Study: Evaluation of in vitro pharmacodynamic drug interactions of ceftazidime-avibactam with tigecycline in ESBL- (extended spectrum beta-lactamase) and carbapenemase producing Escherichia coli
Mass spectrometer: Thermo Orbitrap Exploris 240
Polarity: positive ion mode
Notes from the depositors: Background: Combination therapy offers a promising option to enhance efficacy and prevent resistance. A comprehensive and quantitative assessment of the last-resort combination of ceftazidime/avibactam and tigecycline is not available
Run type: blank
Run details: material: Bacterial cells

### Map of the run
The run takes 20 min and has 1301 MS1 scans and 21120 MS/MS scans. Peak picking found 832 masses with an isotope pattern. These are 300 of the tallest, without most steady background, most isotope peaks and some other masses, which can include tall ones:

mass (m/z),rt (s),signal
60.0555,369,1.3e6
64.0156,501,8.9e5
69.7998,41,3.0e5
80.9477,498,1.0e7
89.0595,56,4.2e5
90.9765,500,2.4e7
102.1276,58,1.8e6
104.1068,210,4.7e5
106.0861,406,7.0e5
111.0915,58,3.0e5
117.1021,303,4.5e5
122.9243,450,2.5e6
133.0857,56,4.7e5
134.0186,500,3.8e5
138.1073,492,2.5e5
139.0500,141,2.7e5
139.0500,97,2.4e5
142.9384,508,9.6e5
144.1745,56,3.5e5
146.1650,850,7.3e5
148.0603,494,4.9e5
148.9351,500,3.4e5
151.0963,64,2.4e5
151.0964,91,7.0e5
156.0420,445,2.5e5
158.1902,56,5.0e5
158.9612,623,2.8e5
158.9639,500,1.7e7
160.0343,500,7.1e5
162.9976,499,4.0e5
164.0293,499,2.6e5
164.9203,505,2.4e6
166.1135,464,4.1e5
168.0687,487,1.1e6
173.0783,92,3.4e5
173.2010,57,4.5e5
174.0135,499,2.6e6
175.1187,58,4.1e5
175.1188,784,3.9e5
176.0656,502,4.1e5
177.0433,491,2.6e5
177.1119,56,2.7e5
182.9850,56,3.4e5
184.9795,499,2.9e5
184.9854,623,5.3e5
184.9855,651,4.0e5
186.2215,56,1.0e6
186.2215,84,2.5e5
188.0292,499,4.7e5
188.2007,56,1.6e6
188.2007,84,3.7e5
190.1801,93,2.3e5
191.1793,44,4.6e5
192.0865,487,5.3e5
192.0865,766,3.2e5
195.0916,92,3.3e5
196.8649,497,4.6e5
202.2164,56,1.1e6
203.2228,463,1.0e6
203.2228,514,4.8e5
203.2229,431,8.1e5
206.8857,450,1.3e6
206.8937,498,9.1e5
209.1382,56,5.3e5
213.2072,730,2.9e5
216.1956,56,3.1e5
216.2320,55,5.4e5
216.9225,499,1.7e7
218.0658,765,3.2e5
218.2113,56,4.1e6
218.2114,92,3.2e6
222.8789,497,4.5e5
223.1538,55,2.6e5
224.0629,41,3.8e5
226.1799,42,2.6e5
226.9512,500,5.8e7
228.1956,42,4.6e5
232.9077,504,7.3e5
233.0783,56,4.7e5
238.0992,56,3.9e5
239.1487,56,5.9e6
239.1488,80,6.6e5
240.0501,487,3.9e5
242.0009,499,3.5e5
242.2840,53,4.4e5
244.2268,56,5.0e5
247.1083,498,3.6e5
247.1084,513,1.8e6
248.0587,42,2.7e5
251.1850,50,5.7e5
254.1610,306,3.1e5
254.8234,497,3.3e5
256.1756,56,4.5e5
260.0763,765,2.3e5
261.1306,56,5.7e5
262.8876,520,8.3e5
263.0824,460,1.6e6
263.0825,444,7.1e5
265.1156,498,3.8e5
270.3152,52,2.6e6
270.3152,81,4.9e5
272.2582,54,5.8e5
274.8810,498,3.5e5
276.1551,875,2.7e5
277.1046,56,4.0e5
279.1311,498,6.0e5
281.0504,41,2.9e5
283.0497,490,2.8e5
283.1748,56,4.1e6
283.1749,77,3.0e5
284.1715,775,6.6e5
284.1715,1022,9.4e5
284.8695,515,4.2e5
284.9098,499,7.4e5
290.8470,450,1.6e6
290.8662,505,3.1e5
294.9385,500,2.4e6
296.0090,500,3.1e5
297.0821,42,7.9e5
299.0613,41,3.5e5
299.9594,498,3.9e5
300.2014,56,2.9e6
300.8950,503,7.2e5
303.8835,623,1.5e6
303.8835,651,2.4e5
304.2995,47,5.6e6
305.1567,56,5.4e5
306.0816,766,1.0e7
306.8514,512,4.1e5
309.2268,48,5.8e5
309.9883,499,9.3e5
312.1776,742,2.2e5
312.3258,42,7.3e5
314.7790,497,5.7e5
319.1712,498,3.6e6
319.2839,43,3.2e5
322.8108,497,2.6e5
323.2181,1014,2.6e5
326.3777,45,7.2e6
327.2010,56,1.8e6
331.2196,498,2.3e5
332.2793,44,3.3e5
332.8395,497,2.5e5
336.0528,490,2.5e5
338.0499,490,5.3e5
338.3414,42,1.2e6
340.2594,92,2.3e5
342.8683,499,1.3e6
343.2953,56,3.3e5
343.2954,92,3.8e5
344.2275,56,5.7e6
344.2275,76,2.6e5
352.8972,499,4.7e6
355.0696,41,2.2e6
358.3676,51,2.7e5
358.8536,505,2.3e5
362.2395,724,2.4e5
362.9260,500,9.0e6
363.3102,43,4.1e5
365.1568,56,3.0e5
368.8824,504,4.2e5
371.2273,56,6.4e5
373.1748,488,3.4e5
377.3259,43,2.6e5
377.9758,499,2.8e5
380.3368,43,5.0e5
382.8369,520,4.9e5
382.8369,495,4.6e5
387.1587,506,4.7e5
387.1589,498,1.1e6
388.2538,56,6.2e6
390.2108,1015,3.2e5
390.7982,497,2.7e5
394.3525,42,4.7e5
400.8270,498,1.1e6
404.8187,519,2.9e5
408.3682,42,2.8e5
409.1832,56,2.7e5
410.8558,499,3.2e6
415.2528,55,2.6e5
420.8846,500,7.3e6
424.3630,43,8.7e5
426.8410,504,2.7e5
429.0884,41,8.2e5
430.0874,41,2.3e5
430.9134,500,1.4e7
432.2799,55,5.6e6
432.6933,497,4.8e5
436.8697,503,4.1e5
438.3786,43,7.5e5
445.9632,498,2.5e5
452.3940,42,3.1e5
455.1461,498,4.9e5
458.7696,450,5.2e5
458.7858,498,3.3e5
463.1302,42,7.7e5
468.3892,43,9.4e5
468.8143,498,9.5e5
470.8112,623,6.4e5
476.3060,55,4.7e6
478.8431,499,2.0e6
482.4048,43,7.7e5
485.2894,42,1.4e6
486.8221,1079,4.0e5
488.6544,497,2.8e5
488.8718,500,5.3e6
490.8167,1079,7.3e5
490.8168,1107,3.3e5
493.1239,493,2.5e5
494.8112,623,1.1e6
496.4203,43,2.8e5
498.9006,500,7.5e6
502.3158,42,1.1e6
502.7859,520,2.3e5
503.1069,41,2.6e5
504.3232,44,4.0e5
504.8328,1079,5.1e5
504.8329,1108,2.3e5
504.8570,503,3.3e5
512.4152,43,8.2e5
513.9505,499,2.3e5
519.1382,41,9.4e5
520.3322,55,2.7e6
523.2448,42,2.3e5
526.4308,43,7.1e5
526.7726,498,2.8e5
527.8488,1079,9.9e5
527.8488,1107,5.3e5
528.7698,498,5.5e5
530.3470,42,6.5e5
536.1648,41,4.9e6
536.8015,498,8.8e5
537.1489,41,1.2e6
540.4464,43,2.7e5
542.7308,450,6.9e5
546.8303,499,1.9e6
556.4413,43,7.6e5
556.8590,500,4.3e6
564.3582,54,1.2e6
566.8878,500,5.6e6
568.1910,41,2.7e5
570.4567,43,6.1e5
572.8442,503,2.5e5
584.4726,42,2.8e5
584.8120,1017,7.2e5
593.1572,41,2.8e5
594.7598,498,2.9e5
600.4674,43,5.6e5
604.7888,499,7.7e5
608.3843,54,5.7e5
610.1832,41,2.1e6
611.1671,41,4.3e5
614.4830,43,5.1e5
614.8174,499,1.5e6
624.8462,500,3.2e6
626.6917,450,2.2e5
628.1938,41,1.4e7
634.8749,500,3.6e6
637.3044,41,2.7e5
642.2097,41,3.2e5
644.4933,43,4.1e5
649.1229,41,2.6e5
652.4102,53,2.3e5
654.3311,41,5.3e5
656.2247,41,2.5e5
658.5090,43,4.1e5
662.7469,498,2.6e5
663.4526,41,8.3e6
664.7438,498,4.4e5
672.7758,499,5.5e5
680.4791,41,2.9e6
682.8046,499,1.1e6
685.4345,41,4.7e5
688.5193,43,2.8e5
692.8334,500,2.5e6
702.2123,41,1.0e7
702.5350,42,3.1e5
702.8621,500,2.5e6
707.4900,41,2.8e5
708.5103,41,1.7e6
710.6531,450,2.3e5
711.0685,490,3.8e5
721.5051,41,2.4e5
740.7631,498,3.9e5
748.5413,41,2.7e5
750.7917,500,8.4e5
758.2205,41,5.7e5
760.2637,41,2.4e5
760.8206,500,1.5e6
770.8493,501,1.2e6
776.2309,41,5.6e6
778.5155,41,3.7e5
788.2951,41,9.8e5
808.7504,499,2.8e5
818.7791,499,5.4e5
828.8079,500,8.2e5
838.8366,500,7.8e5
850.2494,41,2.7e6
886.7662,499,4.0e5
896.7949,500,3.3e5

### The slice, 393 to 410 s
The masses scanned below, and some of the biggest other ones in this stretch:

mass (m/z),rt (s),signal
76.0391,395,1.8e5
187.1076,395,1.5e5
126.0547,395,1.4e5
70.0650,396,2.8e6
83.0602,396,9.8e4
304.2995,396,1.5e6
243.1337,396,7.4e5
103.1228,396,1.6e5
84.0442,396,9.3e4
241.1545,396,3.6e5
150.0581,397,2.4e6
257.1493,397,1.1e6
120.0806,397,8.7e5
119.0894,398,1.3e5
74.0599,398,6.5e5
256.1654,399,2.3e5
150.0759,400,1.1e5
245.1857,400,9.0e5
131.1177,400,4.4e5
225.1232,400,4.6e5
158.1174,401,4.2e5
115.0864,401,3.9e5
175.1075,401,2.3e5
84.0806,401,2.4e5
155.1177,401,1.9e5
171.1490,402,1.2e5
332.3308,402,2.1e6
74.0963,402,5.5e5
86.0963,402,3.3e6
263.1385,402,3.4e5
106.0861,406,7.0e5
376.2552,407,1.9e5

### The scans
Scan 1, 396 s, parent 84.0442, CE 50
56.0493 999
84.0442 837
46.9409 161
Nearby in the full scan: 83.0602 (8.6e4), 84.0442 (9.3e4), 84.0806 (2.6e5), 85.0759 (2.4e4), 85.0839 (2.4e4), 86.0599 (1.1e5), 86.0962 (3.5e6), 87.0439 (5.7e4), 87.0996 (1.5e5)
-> C4H6NO+; most likely C4H5NO as [M+H]+. No structure assigned. The spectrum may be mixed.
Annotated peaks: 56.0493 C3H6N+ (CO lost); 84.0442 precursor

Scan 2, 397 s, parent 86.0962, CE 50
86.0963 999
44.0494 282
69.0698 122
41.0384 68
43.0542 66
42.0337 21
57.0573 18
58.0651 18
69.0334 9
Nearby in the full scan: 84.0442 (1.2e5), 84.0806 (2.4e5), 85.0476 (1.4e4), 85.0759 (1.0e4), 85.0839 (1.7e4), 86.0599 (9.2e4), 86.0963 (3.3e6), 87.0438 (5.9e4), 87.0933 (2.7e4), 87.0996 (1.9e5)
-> Ion formula C5H12N+; adduct and structure open.
Annotated peaks: 41.0384 C3H5+ (C2H7N lost); 42.0337 C2H4N+ (C3H8 lost); 43.0542 C3H7+ (C2H5N lost); 44.0494 C2H6N+ (C3H6 lost); 58.0651 C3H8N+ (C2H4 lost); 69.0698 C5H9+ (NH3 lost); 86.0963 precursor

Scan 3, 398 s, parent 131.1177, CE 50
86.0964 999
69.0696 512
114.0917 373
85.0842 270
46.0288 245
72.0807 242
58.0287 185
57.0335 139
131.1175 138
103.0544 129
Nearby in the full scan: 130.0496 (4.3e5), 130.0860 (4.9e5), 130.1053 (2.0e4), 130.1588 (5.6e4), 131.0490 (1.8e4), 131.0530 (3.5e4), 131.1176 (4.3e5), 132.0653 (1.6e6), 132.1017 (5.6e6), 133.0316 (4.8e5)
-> C6H15N2O+; most likely C6H14N2O as [M+H]+. No structure assigned. Class: Carboxylic acids and derivatives.
Candidates for C6H14N2O [M+H]+, with the chance of each: N-(5-aminopentyl)formamide, NCCCCCNC=O 45%; none of these 55%
Annotated peaks: 46.0288 CH4NO+ (C5H11N lost); 57.0335 C3H5O+ (C3H10N2 lost); 58.0287 C2H4NO+ (C4H11N lost); 69.0696 C5H9+ (CH6N2O lost); 72.0807 C4H10N+ (C2H5NO lost); 86.0964 C5H12N+ (CH3NO lost); 114.0917 C6H12NO+ (NH3 lost); 131.1175 precursor

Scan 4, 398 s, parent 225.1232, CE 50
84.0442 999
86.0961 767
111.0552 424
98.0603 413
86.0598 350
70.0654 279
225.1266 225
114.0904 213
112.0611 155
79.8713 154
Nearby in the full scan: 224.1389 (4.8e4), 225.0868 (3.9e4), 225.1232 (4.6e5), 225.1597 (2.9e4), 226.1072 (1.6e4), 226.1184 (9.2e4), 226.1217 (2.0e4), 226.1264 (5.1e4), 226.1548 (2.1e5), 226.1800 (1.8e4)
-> Ion formula C11H17N2O3+; adduct and structure open.
Candidates, with the chance of each: CC(C)CC1NC(=O)C2CC(=O)CN2C1=O as [M+H]+ (in silico) 4%; CC(C)CC1NC(=O)C(CCC(=O)O)NC1=O as [M+H-H2O]+ 3%; Pyroglutamylleucine, CC(C)CC(NC(=O)C1CCC(=O)N1)C(=O)O as [M+H-H2O]+ 3%; none of these 90%
Annotated peaks: 70.0654 C4H8N+ (C7H9NO3 lost); 84.0442 C4H6NO+ (C7H11NO2 lost); 86.0598 C4H8NO+ (C7H9NO2 lost); 86.0961 C5H12N+ (C6H5NO3 lost); 98.0603 C5H8NO+ (C6H9NO2 lost); 111.0552 C5H7N2O+ (C6H10O2 lost); 114.0904 C6H12NO+ (C5H5NO2 lost)

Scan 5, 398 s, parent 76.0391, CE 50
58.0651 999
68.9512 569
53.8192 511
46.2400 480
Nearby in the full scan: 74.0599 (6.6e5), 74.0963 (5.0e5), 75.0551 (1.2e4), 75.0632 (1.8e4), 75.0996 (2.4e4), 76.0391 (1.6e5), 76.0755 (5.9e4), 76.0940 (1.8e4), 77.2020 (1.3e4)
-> Ion formula C2H6NO2+; adduct and structure open. May be an in-source fragment. Much of the strong signal is not assigned to this ion.

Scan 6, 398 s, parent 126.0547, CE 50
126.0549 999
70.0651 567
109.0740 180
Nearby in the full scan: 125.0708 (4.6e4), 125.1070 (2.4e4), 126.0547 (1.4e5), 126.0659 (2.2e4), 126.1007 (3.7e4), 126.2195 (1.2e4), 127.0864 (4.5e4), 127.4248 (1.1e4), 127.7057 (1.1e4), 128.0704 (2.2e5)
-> Ion formula C6H8NO2+; adduct and structure open.
Annotated peaks: 70.0651 C4H8N+ (C2O2 lost); 126.0549 precursor

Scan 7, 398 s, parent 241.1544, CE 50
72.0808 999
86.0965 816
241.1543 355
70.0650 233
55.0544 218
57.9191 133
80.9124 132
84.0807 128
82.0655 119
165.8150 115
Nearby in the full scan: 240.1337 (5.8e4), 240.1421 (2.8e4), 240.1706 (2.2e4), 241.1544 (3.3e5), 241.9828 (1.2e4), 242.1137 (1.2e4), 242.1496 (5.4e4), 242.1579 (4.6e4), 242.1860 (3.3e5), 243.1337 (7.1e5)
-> Ion formula C12H21N2O3+; adduct and structure open. Class: Carboxylic acids and derivatives.
Annotated peaks: 55.0544 C4H7+ (C8H14N2O3 lost); 70.0650 C4H8N+ (C8H13NO3 lost); 72.0808 C4H10N+ (C8H11NO3 lost); 82.0655 C5H8N+ (C7H13NO3 lost); 84.0807 C5H10N+ (C7H11NO3 lost); 86.0965 C5H12N+ (C7H9NO3 lost); 241.1543 precursor

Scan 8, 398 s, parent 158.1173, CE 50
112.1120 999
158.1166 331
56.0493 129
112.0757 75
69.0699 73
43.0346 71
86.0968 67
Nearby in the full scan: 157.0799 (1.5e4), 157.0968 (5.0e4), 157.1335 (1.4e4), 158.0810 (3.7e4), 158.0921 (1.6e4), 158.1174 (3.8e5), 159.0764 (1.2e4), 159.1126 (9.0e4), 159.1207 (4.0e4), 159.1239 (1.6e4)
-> C8H16NO2+; most likely C8H15NO2 as [M+H]+. No structure assigned. Class: Carboxylic acids and derivatives.
Candidates for C8H15NO2 [M+H]+, with the chance of each: 2-(ethenylamino)-4-methylpentanoic acid, C=CNC(CC(C)C)C(=O)O 15%; 2-methyl-4-(2-methylpropyl)-1,3-oxazolidin-5-one, CC(C)CC1NC(C)OC1=O 9%; 2-(pentylideneamino)propanoic acid, CCCCC=NC(C)C(=O)O 6%; C=CNC(C(=O)O)C(C)CC (in silico) 5%; none of these 65%
Annotated peaks: 56.0493 C3H6N+ (C5H10O2 lost); 69.0699 C5H9+ (C3H7NO2 lost); 86.0968 C5H12N+ (C3H4O2 lost); 112.0757 C6H10NO+ (C2H6O lost); 112.1120 C7H14N+ (CH2O2 lost); 158.1166 precursor

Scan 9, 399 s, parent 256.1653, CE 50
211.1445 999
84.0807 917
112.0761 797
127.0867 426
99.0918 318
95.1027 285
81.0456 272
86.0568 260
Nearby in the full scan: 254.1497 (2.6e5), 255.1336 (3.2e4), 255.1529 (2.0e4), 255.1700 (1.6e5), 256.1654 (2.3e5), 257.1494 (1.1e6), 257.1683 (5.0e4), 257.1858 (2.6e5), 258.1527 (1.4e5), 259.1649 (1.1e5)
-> Best ion formula, uncertain: C12H22N3O3+.
Annotated peaks: 81.0456 C4H5N2+ (C8H17NO3 lost); 84.0807 C5H10N+ (C7H12N2O3 lost); 99.0918 C5H11N2+ (C7H11NO3 lost); 112.0761 C6H10NO+ (C6H12N2O2 lost); 127.0867 C6H11N2O+ (C6H11NO2 lost); 211.1445 C11H19N2O2+ (CH3NO lost)

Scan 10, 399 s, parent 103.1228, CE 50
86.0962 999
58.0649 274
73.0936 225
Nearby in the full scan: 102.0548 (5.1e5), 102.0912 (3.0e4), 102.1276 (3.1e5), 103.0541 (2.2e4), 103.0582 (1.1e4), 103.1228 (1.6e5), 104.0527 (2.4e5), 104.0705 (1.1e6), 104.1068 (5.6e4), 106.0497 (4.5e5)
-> C5H15N2+; most likely C5H14N2 as [M+H]+. No structure assigned.
Candidates for C5H14N2 [M+H]+, with the chance of each: Dimethylaminopropylamine, CN(C)CCCN 25%; 2-N'-ethylpropane-2,2-diamine, CCNC(C)(C)N 8%; N-Isopropylethylenediamine, CC(C)NCCN 6%; 2-methylbutane-1,1-diamine, CCC(C)C(N)N 3%; none of these 58%
Annotated peaks: 58.0649 C3H8N+ (C2H7N lost); 86.0962 C5H12N+ (NH3 lost)

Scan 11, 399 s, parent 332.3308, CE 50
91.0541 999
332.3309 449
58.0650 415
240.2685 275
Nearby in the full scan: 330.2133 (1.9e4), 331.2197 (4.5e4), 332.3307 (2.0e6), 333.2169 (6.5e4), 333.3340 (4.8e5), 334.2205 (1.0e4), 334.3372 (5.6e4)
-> Benzyl-dimethyl-tetradecylammonium, CCCCCCCCCCCCCC[N+](C)(C)Cc1ccccc1 or a close isomer (C23H42N, [M]+). Class: Benzene and substituted derivatives.
Annotated peaks: 58.0650 C3H8N+; 91.0541 C7H7+; 240.2685 C16H34N+ (C7H8 lost); 332.3309 precursor

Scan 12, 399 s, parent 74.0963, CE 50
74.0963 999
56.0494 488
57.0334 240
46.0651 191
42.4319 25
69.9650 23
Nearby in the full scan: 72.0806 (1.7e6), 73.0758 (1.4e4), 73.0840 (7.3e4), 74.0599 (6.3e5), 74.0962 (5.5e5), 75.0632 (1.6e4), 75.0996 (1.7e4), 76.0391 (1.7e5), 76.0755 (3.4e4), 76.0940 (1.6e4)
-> Ion formula C4H12N+; adduct and structure open. This scan alone may not settle the call. The spectrum may be mixed.

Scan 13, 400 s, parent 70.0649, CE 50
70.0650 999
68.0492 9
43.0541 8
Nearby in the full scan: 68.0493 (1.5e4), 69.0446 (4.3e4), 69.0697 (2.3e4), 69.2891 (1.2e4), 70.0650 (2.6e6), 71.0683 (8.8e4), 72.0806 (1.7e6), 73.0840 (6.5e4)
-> Ion formula C4H8N+; adduct and structure open. May be an in-source fragment.

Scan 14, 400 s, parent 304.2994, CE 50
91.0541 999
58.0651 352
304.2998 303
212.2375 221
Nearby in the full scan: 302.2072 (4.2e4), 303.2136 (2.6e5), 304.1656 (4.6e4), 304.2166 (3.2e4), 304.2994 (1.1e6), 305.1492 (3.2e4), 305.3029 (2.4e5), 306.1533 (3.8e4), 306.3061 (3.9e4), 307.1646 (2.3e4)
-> Ion formula C21H38N+; adduct and structure open. Class: Benzene and substituted derivatives.
Annotated peaks: 58.0651 C3H8N+; 91.0541 C7H7+; 212.2375 C14H30N+ (C7H8 lost); 304.2998 precursor

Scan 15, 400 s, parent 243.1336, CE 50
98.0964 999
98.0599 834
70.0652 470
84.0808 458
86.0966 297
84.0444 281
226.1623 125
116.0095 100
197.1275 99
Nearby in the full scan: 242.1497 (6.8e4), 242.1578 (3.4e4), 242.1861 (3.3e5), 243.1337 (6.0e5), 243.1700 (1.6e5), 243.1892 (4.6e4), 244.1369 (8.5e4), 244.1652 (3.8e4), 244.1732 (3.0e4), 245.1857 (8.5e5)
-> Ion formula C11H19N2O4+; adduct and structure open.
Annotated peaks: 70.0652 C4H8N+ (C7H11NO4 lost); 84.0444 C4H6NO+ (C7H13NO3 lost); 84.0808 C5H10N+ (C6H9NO4 lost); 86.0966 C5H12N+ (C6H7NO4 lost); 98.0599 C5H8NO+ (C6H11NO3 lost); 98.0964 C6H12N+ (C5H7NO4 lost); 197.1275 C10H17N2O2+ (CH2O2 lost)

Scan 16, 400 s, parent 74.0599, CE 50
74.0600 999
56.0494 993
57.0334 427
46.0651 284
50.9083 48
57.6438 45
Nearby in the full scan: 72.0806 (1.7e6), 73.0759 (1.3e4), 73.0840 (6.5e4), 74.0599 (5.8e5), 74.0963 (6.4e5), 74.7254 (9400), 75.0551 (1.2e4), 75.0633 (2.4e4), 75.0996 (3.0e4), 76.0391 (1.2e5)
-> C3H8NO+; most likely C3H7NO as [M+H]+. No structure assigned. The spectrum may be mixed.
Candidates for C3H7NO [M+H]+, with the chance of each: Aminoacetone, CC(=O)CN 39%; Propanamide, CCC(N)=O 9%; 2-aminoprop-2-en-1-ol, C=C(N)CO 3%; none of these 49%
Annotated peaks: 46.0651 C2H8N+ (CO lost); 56.0494 C3H6N+ (H2O lost); 57.0334 C3H5O+ (NH3 lost); 74.0600 precursor

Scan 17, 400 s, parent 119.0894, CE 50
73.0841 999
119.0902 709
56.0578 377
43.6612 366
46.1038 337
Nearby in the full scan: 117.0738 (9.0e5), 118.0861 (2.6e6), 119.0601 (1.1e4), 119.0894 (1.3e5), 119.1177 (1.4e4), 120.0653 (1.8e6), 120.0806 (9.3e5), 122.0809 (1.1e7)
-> Best ion formula, uncertain: C5H12NO2+. The selected precursor is its M+1 isotope peak.

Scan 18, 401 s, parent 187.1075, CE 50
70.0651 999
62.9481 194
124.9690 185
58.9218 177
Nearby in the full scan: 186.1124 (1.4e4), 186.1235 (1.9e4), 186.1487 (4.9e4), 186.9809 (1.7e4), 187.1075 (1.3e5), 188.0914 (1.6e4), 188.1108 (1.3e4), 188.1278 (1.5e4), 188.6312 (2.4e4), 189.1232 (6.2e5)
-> C8H15N2O3+; most likely C8H14N2O3 as [M+H]+. No structure assigned. Class: Carboxylic acids and derivatives.
Candidates for C8H14N2O3 [M+H]+, with the chance of each: Alanyl-proline, CC(N)C(=O)N1CCCC1C(=O)O 25%; Methyl prolylglycinate, COC(=O)CNC(=O)C1CCCN1 4%; none of these 71%
Annotated peaks: 70.0651 C4H8N+ (C4H7NO3 lost)

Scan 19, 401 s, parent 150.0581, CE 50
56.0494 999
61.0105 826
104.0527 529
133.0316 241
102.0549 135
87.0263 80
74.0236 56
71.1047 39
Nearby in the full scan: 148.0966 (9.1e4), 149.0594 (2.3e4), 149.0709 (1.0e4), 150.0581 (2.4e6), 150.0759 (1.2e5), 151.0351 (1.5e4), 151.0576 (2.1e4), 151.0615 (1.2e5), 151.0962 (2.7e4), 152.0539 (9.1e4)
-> Putatively Methionine (C5H11NO2S, [M+H]+): OC(=O)C(N)CCSC A positional isomer or stereoisomer could give the same spectrum.
Annotated peaks: 56.0494 C3H6N+ (C2H6O2S lost); 61.0105 C2H5S+ (C3H7NO2 lost); 102.0549 C4H8NO2+ (CH4S lost); 104.0527 C4H10NS+ (CH2O2 lost); 133.0316 C5H9O2S+ (NH3 lost)

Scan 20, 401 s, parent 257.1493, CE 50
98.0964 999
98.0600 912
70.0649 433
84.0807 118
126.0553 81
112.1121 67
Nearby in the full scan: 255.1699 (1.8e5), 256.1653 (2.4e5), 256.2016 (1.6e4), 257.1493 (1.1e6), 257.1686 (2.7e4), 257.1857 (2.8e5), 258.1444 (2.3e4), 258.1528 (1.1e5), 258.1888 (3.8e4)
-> Ion formula C12H21N2O4+; adduct and structure open. Class: Carboxylic acids and derivatives.
Candidates for C12H20N2O4 [M+H]+, with the chance of each: CCC(C)C(NC(=O)C1CCCN1C=O)C(=O)O (in silico) 6%; CC(C)CC(NC(=O)C1CCCN1C=O)C(=O)O (in silico) 4%; none of these 90%
Annotated peaks: 70.0649 C4H8N+ (C8H13NO4 lost); 84.0807 C5H10N+ (C7H11NO4 lost); 98.0600 C5H8NO+ (C7H13NO3 lost); 98.0964 C6H12N+ (C6H9NO4 lost); 112.1121 C7H14N+ (C5H7NO4 lost); 126.0553 C6H8NO2+ (C6H13NO2 lost)

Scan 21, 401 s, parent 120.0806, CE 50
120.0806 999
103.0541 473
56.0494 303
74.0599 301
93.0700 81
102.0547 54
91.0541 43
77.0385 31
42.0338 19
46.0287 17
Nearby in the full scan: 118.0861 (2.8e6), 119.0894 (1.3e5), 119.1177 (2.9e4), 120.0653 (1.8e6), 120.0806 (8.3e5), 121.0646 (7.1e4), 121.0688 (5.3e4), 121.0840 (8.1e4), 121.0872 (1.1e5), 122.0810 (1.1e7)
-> Ion formula C8H10N+; adduct and structure open. May be an in-source fragment.
Annotated peaks: 56.0494 C3H6N+ (C5H4 lost); 77.0385 C6H5+ (C2H5N lost); 91.0541 C7H7+ (CH3N lost); 93.0700 C7H9+ (HCN lost); 103.0541 C8H7+ (NH3 lost); 120.0806 precursor

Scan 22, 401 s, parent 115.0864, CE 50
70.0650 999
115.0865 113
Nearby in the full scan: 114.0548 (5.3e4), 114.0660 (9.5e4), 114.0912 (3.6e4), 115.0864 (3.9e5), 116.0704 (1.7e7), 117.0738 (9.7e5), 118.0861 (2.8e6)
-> Ion formula C5H11N2O+; adduct and structure open. Class: Carboxylic acids and derivatives.
Candidates, with the chance of each: 3-aminopiperidin-2-one, NC1CCCNC1=O as [M+H]+ 18%; Ornithine, NCCCC(N)C(=O)O as [M+H-H2O]+ 18%; prolinamide, NC(=O)C1CCCN1 as [M+H]+ 7%; none of these 57%
Annotated peaks: 70.0650 C4H8N+ (CH3NO lost); 115.0865 precursor

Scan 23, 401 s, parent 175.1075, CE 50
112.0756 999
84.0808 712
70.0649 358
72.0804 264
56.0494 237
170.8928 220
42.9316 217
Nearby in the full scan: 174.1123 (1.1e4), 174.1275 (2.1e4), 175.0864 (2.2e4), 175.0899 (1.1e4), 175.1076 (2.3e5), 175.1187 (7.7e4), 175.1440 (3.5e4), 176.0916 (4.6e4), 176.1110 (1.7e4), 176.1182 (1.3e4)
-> Ion formula C7H15N2O3+; adduct and structure open. Class: Carboxylic acids and derivatives.
Candidates for C7H14N2O3 [M+H]+, with the chance of each: N-epsilon-Formyl-L-lysine, NC(CCCCNC=O)C(=O)O 14%; none of these 86%
Annotated peaks: 56.0494 C3H6N+ (C4H9NO3 lost); 70.0649 C4H8N+ (C3H7NO3 lost); 72.0804 C4H10N+ (C3H5NO3 lost); 84.0808 C5H10N+ (C2H5NO3 lost); 112.0756 C6H10NO+ (CH5NO2 lost)

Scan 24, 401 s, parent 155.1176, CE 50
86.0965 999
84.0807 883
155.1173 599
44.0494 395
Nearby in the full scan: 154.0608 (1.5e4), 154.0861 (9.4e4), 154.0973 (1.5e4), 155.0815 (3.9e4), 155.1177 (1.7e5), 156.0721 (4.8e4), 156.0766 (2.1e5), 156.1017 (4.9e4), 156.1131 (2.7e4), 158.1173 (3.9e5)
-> Ion formula C8H15N2O+; adduct and structure open.
Annotated peaks: 44.0494 C2H6N+ (C6H9NO lost); 84.0807 C5H10N+ (C3H5NO lost); 86.0965 C5H12N+ (C3H3NO lost); 155.1173 precursor

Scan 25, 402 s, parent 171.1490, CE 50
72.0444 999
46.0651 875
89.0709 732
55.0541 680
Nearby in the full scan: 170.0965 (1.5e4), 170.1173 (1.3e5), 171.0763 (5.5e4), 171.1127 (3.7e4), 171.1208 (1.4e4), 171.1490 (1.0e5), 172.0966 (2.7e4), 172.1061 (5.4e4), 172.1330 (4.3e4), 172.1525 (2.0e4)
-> C9H19N2O+; most likely C9H18N2O as [M+H]+. No structure assigned. Class: Organic carbonic acids and derivatives.
Candidates for C9H18N2O [M+H]+, with the chance of each: 3-Cyclohexyl-1,1-dimethylurea, CN(C)C(=O)NC1CCCCC1 19%; none of these 81%
Annotated peaks: 46.0651 C2H8N+ (C7H11NO lost); 55.0541 C4H7+ (C5H12N2O lost); 72.0444 C3H6NO+ (C6H13N lost); 89.0709 C3H9N2O+ (C6H10 lost)

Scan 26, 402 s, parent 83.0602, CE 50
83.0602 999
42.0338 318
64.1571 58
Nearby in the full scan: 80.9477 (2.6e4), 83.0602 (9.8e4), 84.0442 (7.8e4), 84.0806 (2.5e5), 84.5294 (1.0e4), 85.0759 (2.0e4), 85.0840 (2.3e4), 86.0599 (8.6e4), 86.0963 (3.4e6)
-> Ion formula C4H7N2+; adduct and structure open. May be an in-source fragment.
Annotated peaks: 42.0338 C2H4N+ (C2H3N lost); 83.0602 precursor

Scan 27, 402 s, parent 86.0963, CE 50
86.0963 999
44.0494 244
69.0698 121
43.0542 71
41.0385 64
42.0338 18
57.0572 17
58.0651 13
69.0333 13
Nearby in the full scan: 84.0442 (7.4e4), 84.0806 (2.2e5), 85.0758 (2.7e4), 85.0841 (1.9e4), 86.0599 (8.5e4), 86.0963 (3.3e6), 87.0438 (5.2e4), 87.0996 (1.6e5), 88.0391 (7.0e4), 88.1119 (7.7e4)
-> Ion formula C5H12N+; adduct and structure open. May be an in-source fragment.
Annotated peaks: 41.0385 C3H5+ (C2H7N lost); 42.0338 C2H4N+ (C3H8 lost); 43.0542 C3H7+ (C2H5N lost); 44.0494 C2H6N+ (C3H6 lost); 58.0651 C3H8N+ (C2H4 lost); 69.0698 C5H9+ (NH3 lost); 86.0963 precursor

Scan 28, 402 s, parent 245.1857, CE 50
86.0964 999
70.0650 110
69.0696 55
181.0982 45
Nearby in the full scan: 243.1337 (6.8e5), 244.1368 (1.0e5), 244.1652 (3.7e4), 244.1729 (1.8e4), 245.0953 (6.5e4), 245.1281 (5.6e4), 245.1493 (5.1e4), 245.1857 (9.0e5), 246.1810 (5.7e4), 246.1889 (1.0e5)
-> [M+H]+ of C12H24N2O3; a weak lead is H-Leu-Ile-OH, CCC(C)C(NC(=O)C(N)CC(C)C)C(=O)O or something close to it.
Annotated peaks: 69.0696 C5H9+ (C7H16N2O3 lost); 70.0650 C4H8N+ (C8H17NO3 lost); 86.0964 C5H12N+ (C7H13NO3 lost)

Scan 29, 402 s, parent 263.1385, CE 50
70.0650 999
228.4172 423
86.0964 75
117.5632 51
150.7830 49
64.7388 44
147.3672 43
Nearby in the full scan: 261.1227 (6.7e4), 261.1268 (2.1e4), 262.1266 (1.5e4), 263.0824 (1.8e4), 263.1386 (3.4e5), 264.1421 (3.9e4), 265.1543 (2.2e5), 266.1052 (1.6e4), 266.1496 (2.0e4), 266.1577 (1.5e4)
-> C14H19N2O3+; most likely C14H18N2O3 as [M+H]+. No structure assigned.
Annotated peaks: 70.0650 C4H8N+ (C10H11NO3 lost); 86.0964 C5H12N+ (C9H7NO3 lost)

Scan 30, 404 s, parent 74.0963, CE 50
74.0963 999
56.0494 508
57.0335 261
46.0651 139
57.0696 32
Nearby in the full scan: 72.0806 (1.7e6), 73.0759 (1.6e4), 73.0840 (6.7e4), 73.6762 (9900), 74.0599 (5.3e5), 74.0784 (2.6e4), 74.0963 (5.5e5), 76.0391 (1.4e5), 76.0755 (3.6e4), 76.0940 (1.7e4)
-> C4H12N+; most likely C4H11N as [M+H]+. No structure assigned. The spectrum may be mixed.

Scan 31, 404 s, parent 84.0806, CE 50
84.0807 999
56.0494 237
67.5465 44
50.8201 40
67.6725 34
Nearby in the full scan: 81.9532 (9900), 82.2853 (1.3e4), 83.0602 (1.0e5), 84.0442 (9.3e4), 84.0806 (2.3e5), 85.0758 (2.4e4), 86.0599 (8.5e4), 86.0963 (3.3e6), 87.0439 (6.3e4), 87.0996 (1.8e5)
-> Ion formula C5H10N+; adduct and structure open. This scan alone may not settle the call.
Annotated peaks: 56.0494 C3H6N+ (C2H4 lost); 84.0807 precursor

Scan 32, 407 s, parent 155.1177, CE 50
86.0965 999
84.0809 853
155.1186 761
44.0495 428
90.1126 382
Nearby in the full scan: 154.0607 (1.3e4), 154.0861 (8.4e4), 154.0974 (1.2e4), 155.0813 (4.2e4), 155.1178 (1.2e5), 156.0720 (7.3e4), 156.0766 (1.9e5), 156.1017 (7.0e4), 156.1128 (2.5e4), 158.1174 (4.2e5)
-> Ion formula C8H15N2O+; adduct and structure open.
Annotated peaks: 44.0495 C2H6N+ (C6H9NO lost); 84.0809 C5H10N+ (C3H5NO lost); 86.0965 C5H12N+ (C3H3NO lost); 155.1186 precursor

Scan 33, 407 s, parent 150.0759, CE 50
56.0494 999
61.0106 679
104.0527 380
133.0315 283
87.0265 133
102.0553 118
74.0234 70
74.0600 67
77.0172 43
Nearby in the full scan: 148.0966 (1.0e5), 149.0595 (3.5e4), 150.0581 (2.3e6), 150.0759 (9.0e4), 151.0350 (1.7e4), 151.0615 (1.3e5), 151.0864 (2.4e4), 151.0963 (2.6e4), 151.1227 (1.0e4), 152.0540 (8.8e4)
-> C5H12NO4+; most likely C5H11NO4 as [M+H]+. No structure assigned. Much of the strong signal is not assigned to this ion. The spectrum may be mixed.

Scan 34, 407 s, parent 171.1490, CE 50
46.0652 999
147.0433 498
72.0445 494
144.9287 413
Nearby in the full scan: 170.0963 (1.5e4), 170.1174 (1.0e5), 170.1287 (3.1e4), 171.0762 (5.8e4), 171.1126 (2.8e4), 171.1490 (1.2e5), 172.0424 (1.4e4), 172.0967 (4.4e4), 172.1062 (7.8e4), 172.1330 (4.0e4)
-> Ion formula C9H19N2O+; adduct and structure open.
Annotated peaks: 46.0652 C2H8N+ (C7H11NO lost); 72.0445 C3H6NO+ (C6H13N lost)

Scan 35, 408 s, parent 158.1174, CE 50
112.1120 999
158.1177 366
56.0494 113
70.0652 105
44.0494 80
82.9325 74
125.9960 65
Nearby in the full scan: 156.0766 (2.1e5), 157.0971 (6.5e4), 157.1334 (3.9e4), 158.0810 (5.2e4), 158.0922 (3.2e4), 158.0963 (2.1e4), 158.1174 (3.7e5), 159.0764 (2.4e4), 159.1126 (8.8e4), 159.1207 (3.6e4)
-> C8H16NO2+; most likely C8H15NO2 as [M+H]+. No structure assigned.
Candidates for C8H15NO2 [M+H]+, with the chance of each: 2-(ethenylamino)-4-methylpentanoic acid, C=CNC(CC(C)C)C(=O)O 15%; 2-methyl-4-(2-methylpropyl)-1,3-oxazolidin-5-one, CC(C)CC1NC(C)OC1=O 9%; 2-(pentylideneamino)propanoic acid, CCCCC=NC(C)C(=O)O 6%; C=CNC(C(=O)O)C(C)CC (in silico) 5%; none of these 65%
Annotated peaks: 44.0494 C2H6N+ (C6H10O2 lost); 56.0494 C3H6N+ (C5H10O2 lost); 70.0652 C4H8N+ (C4H8O2 lost); 112.1120 C7H14N+ (CH2O2 lost); 158.1177 precursor

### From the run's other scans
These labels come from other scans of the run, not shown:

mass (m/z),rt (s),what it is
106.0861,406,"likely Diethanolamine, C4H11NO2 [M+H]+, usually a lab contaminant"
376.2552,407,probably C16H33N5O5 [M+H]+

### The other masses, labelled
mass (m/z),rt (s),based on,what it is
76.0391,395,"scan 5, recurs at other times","probably C2H6NO2+ (the spectrum may be mixed) (perhaps background, or a peak's tail)"
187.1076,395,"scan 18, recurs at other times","probably C8H14N2O3 [M+H]+ (perhaps background, or a peak's tail)"
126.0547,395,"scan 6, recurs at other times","C6H8NO2+ (perhaps background, or a peak's tail)"
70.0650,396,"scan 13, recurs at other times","probably C4H8N+ (perhaps background, or a peak's tail)"
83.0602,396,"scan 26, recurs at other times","probably C4H7N2+ (perhaps background, or a peak's tail)"
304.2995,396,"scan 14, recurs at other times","C21H38N+ (perhaps background, or a peak's tail)"
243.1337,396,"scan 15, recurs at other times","C11H19N2O4+ (perhaps background, or a peak's tail)"
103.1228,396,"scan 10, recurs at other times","probably C5H14N2 [M+H]+ (perhaps background, or a peak's tail)"
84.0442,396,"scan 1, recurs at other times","probably C4H5NO [M+H]+ (the spectrum may be mixed) (perhaps background, or a peak's tail)"
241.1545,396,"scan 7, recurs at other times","C12H21N2O3+ (perhaps background, or a peak's tail)"
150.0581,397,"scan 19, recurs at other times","putatively Methionine, C5H11NO2S [M+H]+ (perhaps background, or a peak's tail)"
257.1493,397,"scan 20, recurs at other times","C12H21N2O4+ (perhaps background, or a peak's tail)"
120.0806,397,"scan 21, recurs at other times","C8H10N+ (perhaps background, or a peak's tail)"
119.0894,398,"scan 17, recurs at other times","perhaps an isotope peak of C5H12NO2+ (perhaps background, or a peak's tail)"
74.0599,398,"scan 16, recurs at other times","probably C3H7NO [M+H]+ (the spectrum may be mixed) (perhaps background, or a peak's tail)"
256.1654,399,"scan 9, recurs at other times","tentatively C12H22N3O3+ (perhaps background, or a peak's tail)"
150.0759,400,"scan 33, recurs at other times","probably C5H11NO4 [M+H]+ (the spectrum may be mixed) (perhaps background, or a peak's tail)"
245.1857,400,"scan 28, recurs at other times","tentatively H-Leu-Ile-OH or an isomer, C12H24N2O3 [M+H]+ (perhaps background, or a peak's tail)"
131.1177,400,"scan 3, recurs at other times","probably C6H14N2O [M+H]+ (perhaps background, or a peak's tail)"
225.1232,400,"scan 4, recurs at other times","C11H17N2O3+ (perhaps background, or a peak's tail)"
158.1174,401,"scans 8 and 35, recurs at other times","probably C8H15NO2 [M+H]+ (perhaps background, or a peak's tail)"
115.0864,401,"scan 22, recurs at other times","C5H11N2O+ (perhaps background, or a peak's tail)"
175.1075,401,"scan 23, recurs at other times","C7H15N2O3+ (perhaps background, or a peak's tail)"
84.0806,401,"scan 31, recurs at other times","probably C5H10N+ (perhaps background, or a peak's tail)"
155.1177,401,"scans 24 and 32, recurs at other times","C8H15N2O+ (perhaps background, or a peak's tail)"
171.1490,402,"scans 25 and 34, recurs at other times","probably C9H18N2O [M+H]+ (perhaps background, or a peak's tail)"
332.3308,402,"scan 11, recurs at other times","Benzyl-dimethyl-tetradecylammonium or an isomer, C23H42N [M]+, usually a lab contaminant (perhaps background, or a peak's tail)"
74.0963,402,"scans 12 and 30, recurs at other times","probably C4H11N [M+H]+ (the spectrum may be mixed) (perhaps background, or a peak's tail)"
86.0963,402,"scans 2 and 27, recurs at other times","C5H12N+ (perhaps background, or a peak's tail)"
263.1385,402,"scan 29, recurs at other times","probably C14H18N2O3 [M+H]+ (perhaps background, or a peak's tail)"